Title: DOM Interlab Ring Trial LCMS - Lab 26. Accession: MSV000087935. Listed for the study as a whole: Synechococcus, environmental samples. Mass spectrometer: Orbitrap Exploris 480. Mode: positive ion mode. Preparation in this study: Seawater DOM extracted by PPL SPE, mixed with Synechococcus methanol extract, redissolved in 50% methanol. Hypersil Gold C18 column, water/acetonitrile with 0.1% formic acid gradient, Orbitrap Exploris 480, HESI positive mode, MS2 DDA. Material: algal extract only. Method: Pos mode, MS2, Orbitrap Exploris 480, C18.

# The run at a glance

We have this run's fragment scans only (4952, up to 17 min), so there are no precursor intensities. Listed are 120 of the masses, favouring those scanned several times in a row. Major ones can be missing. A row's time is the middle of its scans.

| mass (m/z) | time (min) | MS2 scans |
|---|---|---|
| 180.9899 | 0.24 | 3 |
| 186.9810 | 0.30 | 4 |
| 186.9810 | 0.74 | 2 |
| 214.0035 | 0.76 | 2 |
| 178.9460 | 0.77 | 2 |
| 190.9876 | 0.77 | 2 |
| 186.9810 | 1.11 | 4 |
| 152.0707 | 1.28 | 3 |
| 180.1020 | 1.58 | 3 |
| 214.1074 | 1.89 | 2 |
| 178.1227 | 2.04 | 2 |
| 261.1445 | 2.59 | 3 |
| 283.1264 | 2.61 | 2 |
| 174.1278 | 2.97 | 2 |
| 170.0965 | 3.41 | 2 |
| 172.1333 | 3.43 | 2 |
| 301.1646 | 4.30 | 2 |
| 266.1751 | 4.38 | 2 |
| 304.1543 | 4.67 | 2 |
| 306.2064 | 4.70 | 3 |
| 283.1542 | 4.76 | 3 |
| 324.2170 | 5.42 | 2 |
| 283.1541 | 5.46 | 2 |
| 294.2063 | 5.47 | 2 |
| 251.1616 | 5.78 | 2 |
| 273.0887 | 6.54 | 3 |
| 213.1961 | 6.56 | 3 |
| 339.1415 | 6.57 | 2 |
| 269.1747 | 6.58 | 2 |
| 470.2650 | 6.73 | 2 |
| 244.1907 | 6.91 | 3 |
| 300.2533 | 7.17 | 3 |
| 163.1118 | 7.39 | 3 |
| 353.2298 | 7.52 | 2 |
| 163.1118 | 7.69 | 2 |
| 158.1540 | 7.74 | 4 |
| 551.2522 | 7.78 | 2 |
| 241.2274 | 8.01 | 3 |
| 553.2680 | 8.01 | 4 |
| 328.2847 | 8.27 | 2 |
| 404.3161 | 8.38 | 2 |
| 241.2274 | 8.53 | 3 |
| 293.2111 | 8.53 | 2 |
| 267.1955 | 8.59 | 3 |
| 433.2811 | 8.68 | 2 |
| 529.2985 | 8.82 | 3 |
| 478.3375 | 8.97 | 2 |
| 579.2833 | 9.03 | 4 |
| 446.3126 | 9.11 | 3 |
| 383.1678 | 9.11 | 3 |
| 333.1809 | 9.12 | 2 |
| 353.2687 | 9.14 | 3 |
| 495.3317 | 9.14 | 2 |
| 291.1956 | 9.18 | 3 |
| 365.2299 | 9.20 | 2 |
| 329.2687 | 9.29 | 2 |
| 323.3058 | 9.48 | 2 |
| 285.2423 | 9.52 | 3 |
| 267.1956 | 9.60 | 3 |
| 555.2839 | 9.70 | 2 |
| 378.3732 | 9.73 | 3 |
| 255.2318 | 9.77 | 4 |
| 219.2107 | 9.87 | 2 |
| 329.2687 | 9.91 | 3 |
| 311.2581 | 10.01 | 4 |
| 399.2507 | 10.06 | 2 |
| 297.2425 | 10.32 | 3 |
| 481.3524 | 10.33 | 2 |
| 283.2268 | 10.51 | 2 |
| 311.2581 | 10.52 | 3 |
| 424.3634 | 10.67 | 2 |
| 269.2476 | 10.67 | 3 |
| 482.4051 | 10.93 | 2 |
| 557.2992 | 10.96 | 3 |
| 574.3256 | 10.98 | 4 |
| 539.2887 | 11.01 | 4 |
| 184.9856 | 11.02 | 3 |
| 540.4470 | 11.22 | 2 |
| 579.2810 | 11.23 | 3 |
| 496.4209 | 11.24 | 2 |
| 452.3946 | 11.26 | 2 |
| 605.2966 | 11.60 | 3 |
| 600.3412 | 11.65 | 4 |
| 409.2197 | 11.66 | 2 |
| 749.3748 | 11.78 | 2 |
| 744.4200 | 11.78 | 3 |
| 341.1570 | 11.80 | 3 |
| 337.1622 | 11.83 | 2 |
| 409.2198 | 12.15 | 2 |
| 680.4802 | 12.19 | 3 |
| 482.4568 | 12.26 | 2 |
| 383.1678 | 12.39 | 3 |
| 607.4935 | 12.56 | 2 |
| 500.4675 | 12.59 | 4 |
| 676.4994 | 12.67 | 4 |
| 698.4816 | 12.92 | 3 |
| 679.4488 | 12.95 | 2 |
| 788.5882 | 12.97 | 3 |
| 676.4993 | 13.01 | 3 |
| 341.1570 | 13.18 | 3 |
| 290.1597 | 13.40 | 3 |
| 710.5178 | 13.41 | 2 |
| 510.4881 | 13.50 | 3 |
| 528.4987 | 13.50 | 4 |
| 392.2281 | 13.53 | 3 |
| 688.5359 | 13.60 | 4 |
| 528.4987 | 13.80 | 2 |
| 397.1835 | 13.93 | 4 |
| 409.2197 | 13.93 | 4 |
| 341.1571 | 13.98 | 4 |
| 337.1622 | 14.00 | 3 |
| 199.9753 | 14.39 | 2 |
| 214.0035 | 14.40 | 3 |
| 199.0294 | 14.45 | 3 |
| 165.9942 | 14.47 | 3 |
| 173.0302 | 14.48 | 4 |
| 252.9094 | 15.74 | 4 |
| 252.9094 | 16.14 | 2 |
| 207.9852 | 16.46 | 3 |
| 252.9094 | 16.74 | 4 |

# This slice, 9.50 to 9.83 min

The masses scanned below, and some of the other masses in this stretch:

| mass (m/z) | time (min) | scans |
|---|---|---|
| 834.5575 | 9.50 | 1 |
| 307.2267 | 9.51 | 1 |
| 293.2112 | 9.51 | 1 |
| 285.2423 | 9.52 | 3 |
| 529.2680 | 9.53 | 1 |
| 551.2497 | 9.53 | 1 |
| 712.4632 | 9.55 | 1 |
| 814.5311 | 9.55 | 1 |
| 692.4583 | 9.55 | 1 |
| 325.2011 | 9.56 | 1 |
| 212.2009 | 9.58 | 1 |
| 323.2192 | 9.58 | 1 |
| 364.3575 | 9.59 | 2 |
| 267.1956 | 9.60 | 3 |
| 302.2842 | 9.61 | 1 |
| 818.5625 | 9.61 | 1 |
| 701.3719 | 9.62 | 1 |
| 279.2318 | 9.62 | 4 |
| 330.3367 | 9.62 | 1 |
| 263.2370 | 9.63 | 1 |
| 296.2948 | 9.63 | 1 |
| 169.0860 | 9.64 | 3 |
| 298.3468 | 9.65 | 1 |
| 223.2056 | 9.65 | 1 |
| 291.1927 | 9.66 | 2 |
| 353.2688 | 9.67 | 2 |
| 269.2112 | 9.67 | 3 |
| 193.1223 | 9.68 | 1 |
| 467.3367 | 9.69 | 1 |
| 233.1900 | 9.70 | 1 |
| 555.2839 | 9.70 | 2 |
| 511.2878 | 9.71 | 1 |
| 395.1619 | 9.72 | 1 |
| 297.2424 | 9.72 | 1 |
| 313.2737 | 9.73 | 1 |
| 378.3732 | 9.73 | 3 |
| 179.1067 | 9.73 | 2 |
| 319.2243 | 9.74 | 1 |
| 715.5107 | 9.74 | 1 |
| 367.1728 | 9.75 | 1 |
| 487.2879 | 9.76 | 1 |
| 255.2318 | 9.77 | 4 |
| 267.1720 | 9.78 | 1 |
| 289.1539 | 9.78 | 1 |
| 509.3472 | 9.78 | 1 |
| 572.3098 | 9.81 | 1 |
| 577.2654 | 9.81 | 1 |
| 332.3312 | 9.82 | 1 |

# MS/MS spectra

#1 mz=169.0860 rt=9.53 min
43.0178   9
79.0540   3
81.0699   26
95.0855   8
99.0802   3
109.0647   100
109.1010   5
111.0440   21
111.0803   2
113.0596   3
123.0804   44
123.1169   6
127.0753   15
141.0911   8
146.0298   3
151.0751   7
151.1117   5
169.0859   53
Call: C9H13O3+; most likely C9H12O3 as [M+H]+. No structure assigned.
Ranked candidates for C9H12O3 [M+H]+: 8% 3,5-dimethyl-5-(2-oxopropyl)furan-2-one, CC(=O)CC1(C)C=C(C)C(=O)O1 | 8% 3-methyl-2-(3-oxobutyl)-2H-furan-5-one, CC(=O)CCC1OC(=O)C=C1C | 4% CC(=O)CC1(C)OC(C)=CC1=O (in silico) | 80% none of these
Fragment ions: 169.0859 = precursor | 151.0751 = C9H11O2+ loss of H2O | 141.0911 = C8H13O2+ loss of CO | 127.0753 = C7H11O2+ loss of C2H2O | 123.0804 = C8H11O+ loss of CH2O2 | 111.0440 = C6H7O2+ loss of C3H6O | 109.0647 = C7H9O+ loss of C2H4O2 | 95.0855 = C7H11+ loss of C2H2O3 | 81.0699 = C6H9+ loss of C3H4O3 | 43.0178 = C2H3O+

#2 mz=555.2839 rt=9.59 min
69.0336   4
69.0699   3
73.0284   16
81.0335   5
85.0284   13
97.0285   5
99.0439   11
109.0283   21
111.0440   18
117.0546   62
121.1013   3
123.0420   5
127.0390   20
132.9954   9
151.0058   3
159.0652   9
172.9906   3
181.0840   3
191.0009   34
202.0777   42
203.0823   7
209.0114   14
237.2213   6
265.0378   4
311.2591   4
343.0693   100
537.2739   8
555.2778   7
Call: Candidate ion formulas, none certain: C25H47O11S+, score 0.84. The first would be C25H46O11S as [M+H]+. Under C25H47O11S+: fragment formulas: 537.2739 C25H45O10S+, 343.0693 C11H19O10S+, 237.2213 C16H29O+, 209.0114 C6H9O6S+, 191.0009 C6H7O5S+, 159.0652 C7H11O4+, 132.9954 C4H5O3S+, 127.0390 C6H7O3+, 117.0546 C5H9O3+, 111.0440 C6H7O2+, 109.0283 C6H5O2+, 99.0439 C5H7O2+, 97.0285 C5H5O2+, 85.0284 C4H5O2+, 81.0335 C5H5O+, 73.0284 C3H5O2+, 69.0336 C4H5O+.

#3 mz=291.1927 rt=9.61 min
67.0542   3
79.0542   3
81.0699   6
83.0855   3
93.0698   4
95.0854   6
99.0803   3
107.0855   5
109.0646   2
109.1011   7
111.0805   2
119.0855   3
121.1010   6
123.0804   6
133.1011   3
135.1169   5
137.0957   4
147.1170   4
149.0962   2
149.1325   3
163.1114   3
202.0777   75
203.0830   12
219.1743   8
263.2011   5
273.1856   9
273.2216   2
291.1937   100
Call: Composition C16H28NaO3+; not identified further. Another ion of the same compound would help confirm this.

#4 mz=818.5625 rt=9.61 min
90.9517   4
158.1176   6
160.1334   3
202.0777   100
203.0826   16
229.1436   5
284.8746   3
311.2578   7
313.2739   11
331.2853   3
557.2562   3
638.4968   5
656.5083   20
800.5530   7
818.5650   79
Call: Precursor loses C6H10O5 to 656.5083. Fragments with one fitting formula: 158.1176 C8H16NO2+.

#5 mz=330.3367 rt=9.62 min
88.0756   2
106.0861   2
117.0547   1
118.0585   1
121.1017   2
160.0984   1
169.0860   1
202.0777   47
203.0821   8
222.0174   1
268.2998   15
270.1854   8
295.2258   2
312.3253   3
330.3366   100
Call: C20H44NO2+; most likely C20H43NO2 as [M+H]+. No structure assigned.

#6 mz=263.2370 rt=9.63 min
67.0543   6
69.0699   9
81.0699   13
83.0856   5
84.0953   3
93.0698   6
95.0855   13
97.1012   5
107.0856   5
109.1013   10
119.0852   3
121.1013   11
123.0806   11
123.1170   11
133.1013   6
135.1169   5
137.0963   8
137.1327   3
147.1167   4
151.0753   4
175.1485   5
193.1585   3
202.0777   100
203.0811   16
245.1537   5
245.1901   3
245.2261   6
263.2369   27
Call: C18H31O+; most likely C18H30O as [M+H]+. No structure assigned.

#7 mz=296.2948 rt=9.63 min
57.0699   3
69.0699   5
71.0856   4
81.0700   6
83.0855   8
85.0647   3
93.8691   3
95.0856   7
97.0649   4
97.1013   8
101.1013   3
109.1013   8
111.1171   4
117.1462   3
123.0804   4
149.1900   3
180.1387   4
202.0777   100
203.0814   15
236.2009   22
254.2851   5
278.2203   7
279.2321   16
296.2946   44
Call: Ion formula probably C19H38NO+. The call may need more than this one scan. Some main peaks are unassigned, so the spectrum may be mixed.

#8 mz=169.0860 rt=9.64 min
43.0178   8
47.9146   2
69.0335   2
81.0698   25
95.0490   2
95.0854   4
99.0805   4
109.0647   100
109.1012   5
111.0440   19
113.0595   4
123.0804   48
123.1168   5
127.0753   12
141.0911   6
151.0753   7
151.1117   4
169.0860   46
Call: C9H13O3+; most likely C9H12O3 as [M+H]+. No structure assigned.
Ranked candidates for C9H12O3 [M+H]+: 27% 3-methyl-2-(3-oxobutyl)-2H-furan-5-one, CC(=O)CCC1OC(=O)C=C1C | 14% 3,5-dimethyl-5-(2-oxopropyl)furan-2-one, CC(=O)CC1(C)C=C(C)C(=O)O1 | 5% CC(=O)CCC1=C(C)COC1=O (in silico) | 54% none of these
Fragment ions: 169.0860 = precursor | 151.0753 = C9H11O2+ loss of H2O | 141.0911 = C8H13O2+ loss of CO | 127.0753 = C7H11O2+ loss of C2H2O | 123.0804 = C8H11O+ loss of CH2O2 | 111.0440 = C6H7O2+ loss of C3H6O | 109.0647 = C7H9O+ loss of C2H4O2 | 99.0805 = C6H11O+ loss of C3H2O2 | 95.0854 = C7H11+ loss of C2H2O3 | 81.0698 = C6H9+ loss of C3H4O3 | 43.0178 = C2H3O+

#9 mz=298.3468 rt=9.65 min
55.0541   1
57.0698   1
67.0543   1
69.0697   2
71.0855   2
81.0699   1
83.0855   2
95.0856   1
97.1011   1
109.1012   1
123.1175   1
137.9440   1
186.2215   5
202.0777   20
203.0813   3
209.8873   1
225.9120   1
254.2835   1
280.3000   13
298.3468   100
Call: Ion formula probably C20H44N+.

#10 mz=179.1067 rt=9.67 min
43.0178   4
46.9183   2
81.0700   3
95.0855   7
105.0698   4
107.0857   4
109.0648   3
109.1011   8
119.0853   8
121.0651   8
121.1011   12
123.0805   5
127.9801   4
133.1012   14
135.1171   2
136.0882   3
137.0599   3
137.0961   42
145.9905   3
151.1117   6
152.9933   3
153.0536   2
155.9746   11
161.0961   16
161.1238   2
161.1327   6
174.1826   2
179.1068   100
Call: Composition C11H15O2+; not identified further. Class: Organooxygen compounds.
Fragment ions: 179.1068 = precursor | 161.0961 = C11H13O+ loss of H2O | 151.1117 = C10H15O+ loss of CO | 137.0961 = C9H13O+ loss of C2H2O | 137.0599 = C8H9O2+ loss of C3H6 | 135.1171 = C10H15+ loss of CO2 | 133.1012 = C10H13+ loss of CH2O2 | 123.0805 = C8H11O+ loss of C3H4O | 121.1011 = C9H13+ loss of C2H2O2 | 121.0651 = C8H9O+ loss of C3H6O | 119.0853 = C9H11+ loss of C2H4O2 | 109.1011 = C8H13+ loss of C3H2O2 | 109.0648 = C7H9O+ loss of C4H6O | 107.0857 = C8H11+ loss of C3H4O2 | 105.0698 = C8H9+ loss of C3H6O2 | 95.0855 = C7H11+ loss of C4H4O2 | 81.0700 = C6H9+ loss of C5H6O2 | 43.0178 = C2H3O+

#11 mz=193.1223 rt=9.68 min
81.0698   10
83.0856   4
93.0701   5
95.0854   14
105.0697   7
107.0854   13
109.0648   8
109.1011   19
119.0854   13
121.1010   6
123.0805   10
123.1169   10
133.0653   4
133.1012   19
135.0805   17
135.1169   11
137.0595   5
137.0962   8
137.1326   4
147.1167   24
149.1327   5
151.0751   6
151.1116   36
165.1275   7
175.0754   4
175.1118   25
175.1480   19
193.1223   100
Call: Composition C12H17O2+; not identified further.
Fragment ions: 193.1223 = precursor | 175.1118 = C12H15O+ loss of H2O | 165.1275 = C11H17O+ loss of CO | 151.1116 = C10H15O+ loss of C2H2O | 151.0751 = C9H11O2+ loss of C3H6 | 149.1327 = C11H17+ loss of CO2 | 147.1167 = C11H15+ loss of CH2O2 | 137.1326 = C10H17+ loss of C2O2 | 137.0962 = C9H13O+ loss of C3H4O | 137.0595 = C8H9O2+ loss of C4H8 | 135.1169 = C10H15+ loss of C2H2O2 | 135.0805 = C9H11O+ loss of C3H6O | 133.1012 = C10H13+ loss of C2H4O2 | 133.0653 = C9H9O+ loss of C3H8O | 123.1169 = C9H15+ loss of C3H2O2 | 123.0805 = C8H11O+ loss of C4H6O | 121.1010 = C9H13+ loss of C3H4O2 | 119.0854 = C9H11+ loss of C3H6O2 | 109.1011 = C8H13+ loss of C4H4O2 | 109.0648 = C7H9O+ loss of C5H8O | 107.0854 = C8H11+ loss of C4H6O2 | 105.0697 = C8H9+ loss of C4H8O2 | 95.0854 = C7H11+ loss of C5H6O2 | 93.0701 = C7H9+ | 83.0856 = C6H11+ | 81.0698 = C6H9+

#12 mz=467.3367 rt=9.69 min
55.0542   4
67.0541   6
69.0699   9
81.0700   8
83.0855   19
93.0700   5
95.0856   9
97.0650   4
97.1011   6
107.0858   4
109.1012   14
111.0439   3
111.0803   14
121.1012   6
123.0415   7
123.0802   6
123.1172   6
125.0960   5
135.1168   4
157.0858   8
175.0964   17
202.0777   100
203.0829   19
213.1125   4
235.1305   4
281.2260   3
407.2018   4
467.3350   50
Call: Ion formula probably C27H47O6+.

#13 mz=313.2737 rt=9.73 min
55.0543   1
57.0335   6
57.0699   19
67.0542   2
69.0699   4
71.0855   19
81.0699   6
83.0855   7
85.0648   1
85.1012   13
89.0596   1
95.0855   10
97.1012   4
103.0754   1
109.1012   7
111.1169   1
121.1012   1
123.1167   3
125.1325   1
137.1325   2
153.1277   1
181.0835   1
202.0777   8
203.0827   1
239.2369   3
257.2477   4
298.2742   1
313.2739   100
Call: Composition C19H37O3+; not identified further. Class: Glycerolipids.
Fragment ions: 313.2739 = precursor | 257.2477 = C16H33O2+ loss of C3H4O | 239.2369 = C16H31O+ loss of C3H6O2 | 137.1325 = C10H17+ | 123.1167 = C9H15+ | 111.1169 = C8H15+ | 109.1012 = C8H13+ | 103.0754 = C5H11O2+ | 97.1012 = C7H13+ | 95.0855 = C7H11+ | 85.1012 = C6H13+ | 85.0648 = C5H9O+ | 83.0855 = C6H11+ | 81.0699 = C6H9+ | 71.0855 = C5H11+ | 69.0699 = C5H9+ | 67.0542 = C5H7+ | 57.0699 = C4H9+ | 57.0335 = C3H5O+ | 55.0543 = C4H7+

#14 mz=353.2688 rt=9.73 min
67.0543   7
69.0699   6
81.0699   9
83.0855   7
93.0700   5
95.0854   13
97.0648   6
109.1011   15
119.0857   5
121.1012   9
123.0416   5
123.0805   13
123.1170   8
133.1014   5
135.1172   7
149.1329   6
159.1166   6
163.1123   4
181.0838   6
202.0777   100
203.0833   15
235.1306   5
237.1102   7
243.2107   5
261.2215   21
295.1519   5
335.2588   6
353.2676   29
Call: C21H37O4+; most likely C21H36O4 as [M+H]+. No structure assigned.

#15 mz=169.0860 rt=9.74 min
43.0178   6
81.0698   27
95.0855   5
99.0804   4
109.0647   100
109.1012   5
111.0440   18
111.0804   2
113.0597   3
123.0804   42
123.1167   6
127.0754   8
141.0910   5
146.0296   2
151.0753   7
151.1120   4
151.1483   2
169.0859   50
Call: Composition C9H13O3+; not identified further.
Fragment ions: 169.0859 = precursor | 151.0753 = C9H11O2+ loss of H2O | 141.0910 = C8H13O2+ loss of CO | 127.0754 = C7H11O2+ loss of C2H2O | 123.0804 = C8H11O+ loss of CH2O2 | 111.0440 = C6H7O2+ loss of C3H6O | 109.0647 = C7H9O+ loss of C2H4O2 | 95.0855 = C7H11+ loss of C2H2O3 | 81.0698 = C6H9+ loss of C3H4O3 | 43.0178 = C2H3O+

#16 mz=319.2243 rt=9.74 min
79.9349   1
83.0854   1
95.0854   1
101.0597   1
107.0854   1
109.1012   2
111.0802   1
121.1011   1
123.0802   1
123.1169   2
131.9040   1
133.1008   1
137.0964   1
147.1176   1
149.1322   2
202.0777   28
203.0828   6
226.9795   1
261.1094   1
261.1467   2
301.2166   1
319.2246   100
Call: Composition C18H32NaO3+; not identified further. Another ion of the same compound would help confirm this.

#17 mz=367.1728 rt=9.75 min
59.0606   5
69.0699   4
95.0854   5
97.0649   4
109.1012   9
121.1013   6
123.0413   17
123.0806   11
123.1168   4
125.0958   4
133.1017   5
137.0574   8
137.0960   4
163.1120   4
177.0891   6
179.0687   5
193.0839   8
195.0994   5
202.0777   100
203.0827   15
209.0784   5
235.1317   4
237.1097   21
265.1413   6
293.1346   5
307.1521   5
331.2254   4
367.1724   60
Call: C17H28NaO7+; most likely C17H28O7 as [M+Na]+. No structure assigned.

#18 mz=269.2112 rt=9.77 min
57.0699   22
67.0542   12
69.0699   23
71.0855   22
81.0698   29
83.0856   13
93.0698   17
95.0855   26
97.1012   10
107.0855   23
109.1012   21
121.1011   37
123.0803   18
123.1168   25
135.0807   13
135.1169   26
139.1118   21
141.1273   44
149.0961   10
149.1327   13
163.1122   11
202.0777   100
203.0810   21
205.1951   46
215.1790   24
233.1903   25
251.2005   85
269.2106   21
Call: Composition C16H29O3+; not identified further.
Fragment ions: 269.2106 = precursor | 251.2005 = C16H27O2+ loss of H2O | 233.1903 = C16H25O+ loss of 2 H2O | 215.1790 = C16H23+ loss of 3 H2O | 205.1951 = C15H25+ loss of CH2O2 + H2O | 149.1327 = C11H17+ | 141.1273 = C9H17O+ | 139.1118 = C9H15O+ | 135.1169 = C10H15+ | 135.0807 = C9H11O+ | 123.1168 = C9H15+ | 123.0803 = C8H11O+ | 121.1011 = C9H13+ | 109.1012 = C8H13+ | 107.0855 = C8H11+ | 97.1012 = C7H13+ | 95.0855 = C7H11+ | 93.0698 = C7H9+ | 83.0856 = C6H11+ | 81.0698 = C6H9+ | 71.0855 = C5H11+ | 69.0699 = C5H9+ | 67.0542 = C5H7+ | 57.0699 = C4H9+

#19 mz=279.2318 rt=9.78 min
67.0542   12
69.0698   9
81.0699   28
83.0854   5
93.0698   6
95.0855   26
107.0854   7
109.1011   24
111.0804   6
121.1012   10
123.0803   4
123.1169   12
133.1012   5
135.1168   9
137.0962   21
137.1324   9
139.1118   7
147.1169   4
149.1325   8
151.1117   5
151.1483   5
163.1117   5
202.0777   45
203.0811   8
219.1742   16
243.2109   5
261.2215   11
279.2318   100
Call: Composition C18H31O2+; not identified further.
Fragment ions: 279.2318 = precursor | 261.2215 = C18H29O+ loss of H2O | 243.2109 = C18H27+ loss of 2 H2O | 219.1742 = C15H23O+ loss of C3H8O | 163.1117 = C11H15O+ | 151.1483 = C11H19+ | 151.1117 = C10H15O+ | 149.1325 = C11H17+ | 147.1169 = C11H15+ | 139.1118 = C9H15O+ | 137.1324 = C10H17+ | 137.0962 = C9H13O+ | 135.1168 = C10H15+ | 133.1012 = C10H13+ | 123.1169 = C9H15+ | 123.0803 = C8H11O+ | 121.1012 = C9H13+ | 111.0804 = C7H11O+ | 109.1011 = C8H13+ | 107.0854 = C8H11+ | 95.0855 = C7H11+ | 93.0698 = C7H9+ | 83.0854 = C6H11+ | 81.0699 = C6H9+ | 69.0698 = C5H9+ | 67.0542 = C5H7+

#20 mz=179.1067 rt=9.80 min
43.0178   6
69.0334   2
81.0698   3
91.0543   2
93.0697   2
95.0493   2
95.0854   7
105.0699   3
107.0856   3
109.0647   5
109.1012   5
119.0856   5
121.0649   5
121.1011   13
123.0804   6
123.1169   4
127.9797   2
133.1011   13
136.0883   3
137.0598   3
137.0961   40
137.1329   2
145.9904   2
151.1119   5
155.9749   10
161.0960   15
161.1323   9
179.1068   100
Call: Composition C11H15O2+; not identified further. Class: Organooxygen compounds.
Fragment ions: 179.1068 = precursor | 161.0960 = C11H13O+ loss of H2O | 151.1119 = C10H15O+ loss of CO | 137.0961 = C9H13O+ loss of C2H2O | 137.0598 = C8H9O2+ loss of C3H6 | 133.1011 = C10H13+ loss of CH2O2 | 123.1169 = C9H15+ loss of C2O2 | 123.0804 = C8H11O+ loss of C3H4O | 121.1011 = C9H13+ loss of C2H2O2 | 121.0649 = C8H9O+ loss of C3H6O | 119.0856 = C9H11+ loss of C2H4O2 | 109.1012 = C8H13+ loss of C3H2O2 | 109.0647 = C7H9O+ loss of C4H6O | 107.0856 = C8H11+ loss of C3H4O2 | 105.0699 = C8H9+ loss of C3H6O2 | 95.0854 = C7H11+ loss of C4H4O2 | 95.0493 = C6H7O+ loss of C5H8O | 93.0697 = C7H9+ loss of C4H6O2 | 91.0543 = C7H7+ loss of C4H8O2 | 81.0698 = C6H9+ loss of C5H6O2 | 69.0334 = C4H5O+ | 43.0178 = C2H3O+

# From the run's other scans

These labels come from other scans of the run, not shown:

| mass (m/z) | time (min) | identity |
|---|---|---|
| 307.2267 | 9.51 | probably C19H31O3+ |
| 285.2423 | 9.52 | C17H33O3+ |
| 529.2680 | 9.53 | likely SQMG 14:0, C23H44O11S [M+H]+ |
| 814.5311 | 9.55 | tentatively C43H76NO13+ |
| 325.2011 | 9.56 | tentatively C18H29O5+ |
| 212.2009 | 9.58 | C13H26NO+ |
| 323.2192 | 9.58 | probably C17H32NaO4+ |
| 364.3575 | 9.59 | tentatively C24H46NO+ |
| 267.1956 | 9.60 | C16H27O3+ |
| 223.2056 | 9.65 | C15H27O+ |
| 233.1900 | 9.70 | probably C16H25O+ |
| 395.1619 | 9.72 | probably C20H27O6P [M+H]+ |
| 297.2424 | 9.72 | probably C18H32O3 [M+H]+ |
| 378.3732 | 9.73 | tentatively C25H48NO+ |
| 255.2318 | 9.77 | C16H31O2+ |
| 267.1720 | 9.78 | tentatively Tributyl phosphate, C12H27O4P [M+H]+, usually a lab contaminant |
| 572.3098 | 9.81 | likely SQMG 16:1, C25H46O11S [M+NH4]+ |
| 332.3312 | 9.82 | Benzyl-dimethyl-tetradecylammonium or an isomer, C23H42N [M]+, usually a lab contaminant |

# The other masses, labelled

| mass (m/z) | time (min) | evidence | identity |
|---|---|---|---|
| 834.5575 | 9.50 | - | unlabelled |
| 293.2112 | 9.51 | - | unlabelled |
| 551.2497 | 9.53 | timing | probably [M+Na]+ of the molecule that gives 529.2680 (likely SQMG 14:0) |
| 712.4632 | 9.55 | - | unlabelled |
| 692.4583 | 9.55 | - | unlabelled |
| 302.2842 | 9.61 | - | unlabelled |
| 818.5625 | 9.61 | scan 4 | unlabelled |
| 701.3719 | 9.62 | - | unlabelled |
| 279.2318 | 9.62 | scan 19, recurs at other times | C18H31O2+ (perhaps background, or a peak's tail) |
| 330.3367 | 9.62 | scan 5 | probably C20H43NO2 [M+H]+ |
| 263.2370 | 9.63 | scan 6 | probably C18H30O [M+H]+ |
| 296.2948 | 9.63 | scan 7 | tentatively C19H38NO+ (the spectrum may be mixed) |
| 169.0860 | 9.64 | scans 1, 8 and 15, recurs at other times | probably C9H12O3 [M+H]+ (perhaps background, or a peak's tail) |
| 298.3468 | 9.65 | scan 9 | tentatively C20H44N+ |
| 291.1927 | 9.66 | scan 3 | probably C16H28NaO3+ |
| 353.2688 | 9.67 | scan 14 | probably C21H36O4 [M+H]+ |
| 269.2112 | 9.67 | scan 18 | C16H29O3+ |
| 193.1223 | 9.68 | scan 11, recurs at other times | C12H17O2+ (perhaps background, or a peak's tail) |
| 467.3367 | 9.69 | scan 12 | tentatively C27H47O6+ |
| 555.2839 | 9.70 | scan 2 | unlabelled |
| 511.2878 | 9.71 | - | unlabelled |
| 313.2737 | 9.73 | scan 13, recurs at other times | C19H37O3+ (perhaps background, or a peak's tail) |
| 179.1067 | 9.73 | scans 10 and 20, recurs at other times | C11H15O2+ (perhaps background, or a peak's tail) |
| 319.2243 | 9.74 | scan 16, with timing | probably [M+Na]+ of the molecule that gives 297.2424 (C18H32O3) |
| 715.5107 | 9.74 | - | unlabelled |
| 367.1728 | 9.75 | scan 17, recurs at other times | probably C17H28O7 [M+Na]+ (perhaps background, or a peak's tail) |
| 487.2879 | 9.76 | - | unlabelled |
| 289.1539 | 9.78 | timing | probably [M+Na]+ of the molecule that gives 267.1720 (tentatively Tributyl phosphate), usually a lab contaminant |
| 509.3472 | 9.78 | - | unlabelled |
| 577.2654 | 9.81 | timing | probably [M+Na]+ of the molecule that gives 572.3098 (likely SQMG 16:1) |

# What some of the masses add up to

- At 9.53 min, 2 masses probably come from one molecule, likely SQMG 14:0 (C23H44O11S): 529.2680 [M+H]+ and 551.2497 [M+Na]+.
- At 9.72 min, 2 masses probably come from one molecule, C18H32O3: 297.2424 [M+H]+ and 319.2243 [M+Na]+.
- At 9.78 min, 2 masses probably come from one molecule, tentatively Tributyl phosphate (C12H27O4P), usually a lab contaminant: 267.1720 [M+H]+ and 289.1539 [M+Na]+.
- At 9.81 min, 2 masses probably come from one molecule, likely SQMG 16:1 (C25H46O11S): 572.3098 [M+NH4]+ and 577.2654 [M+Na]+.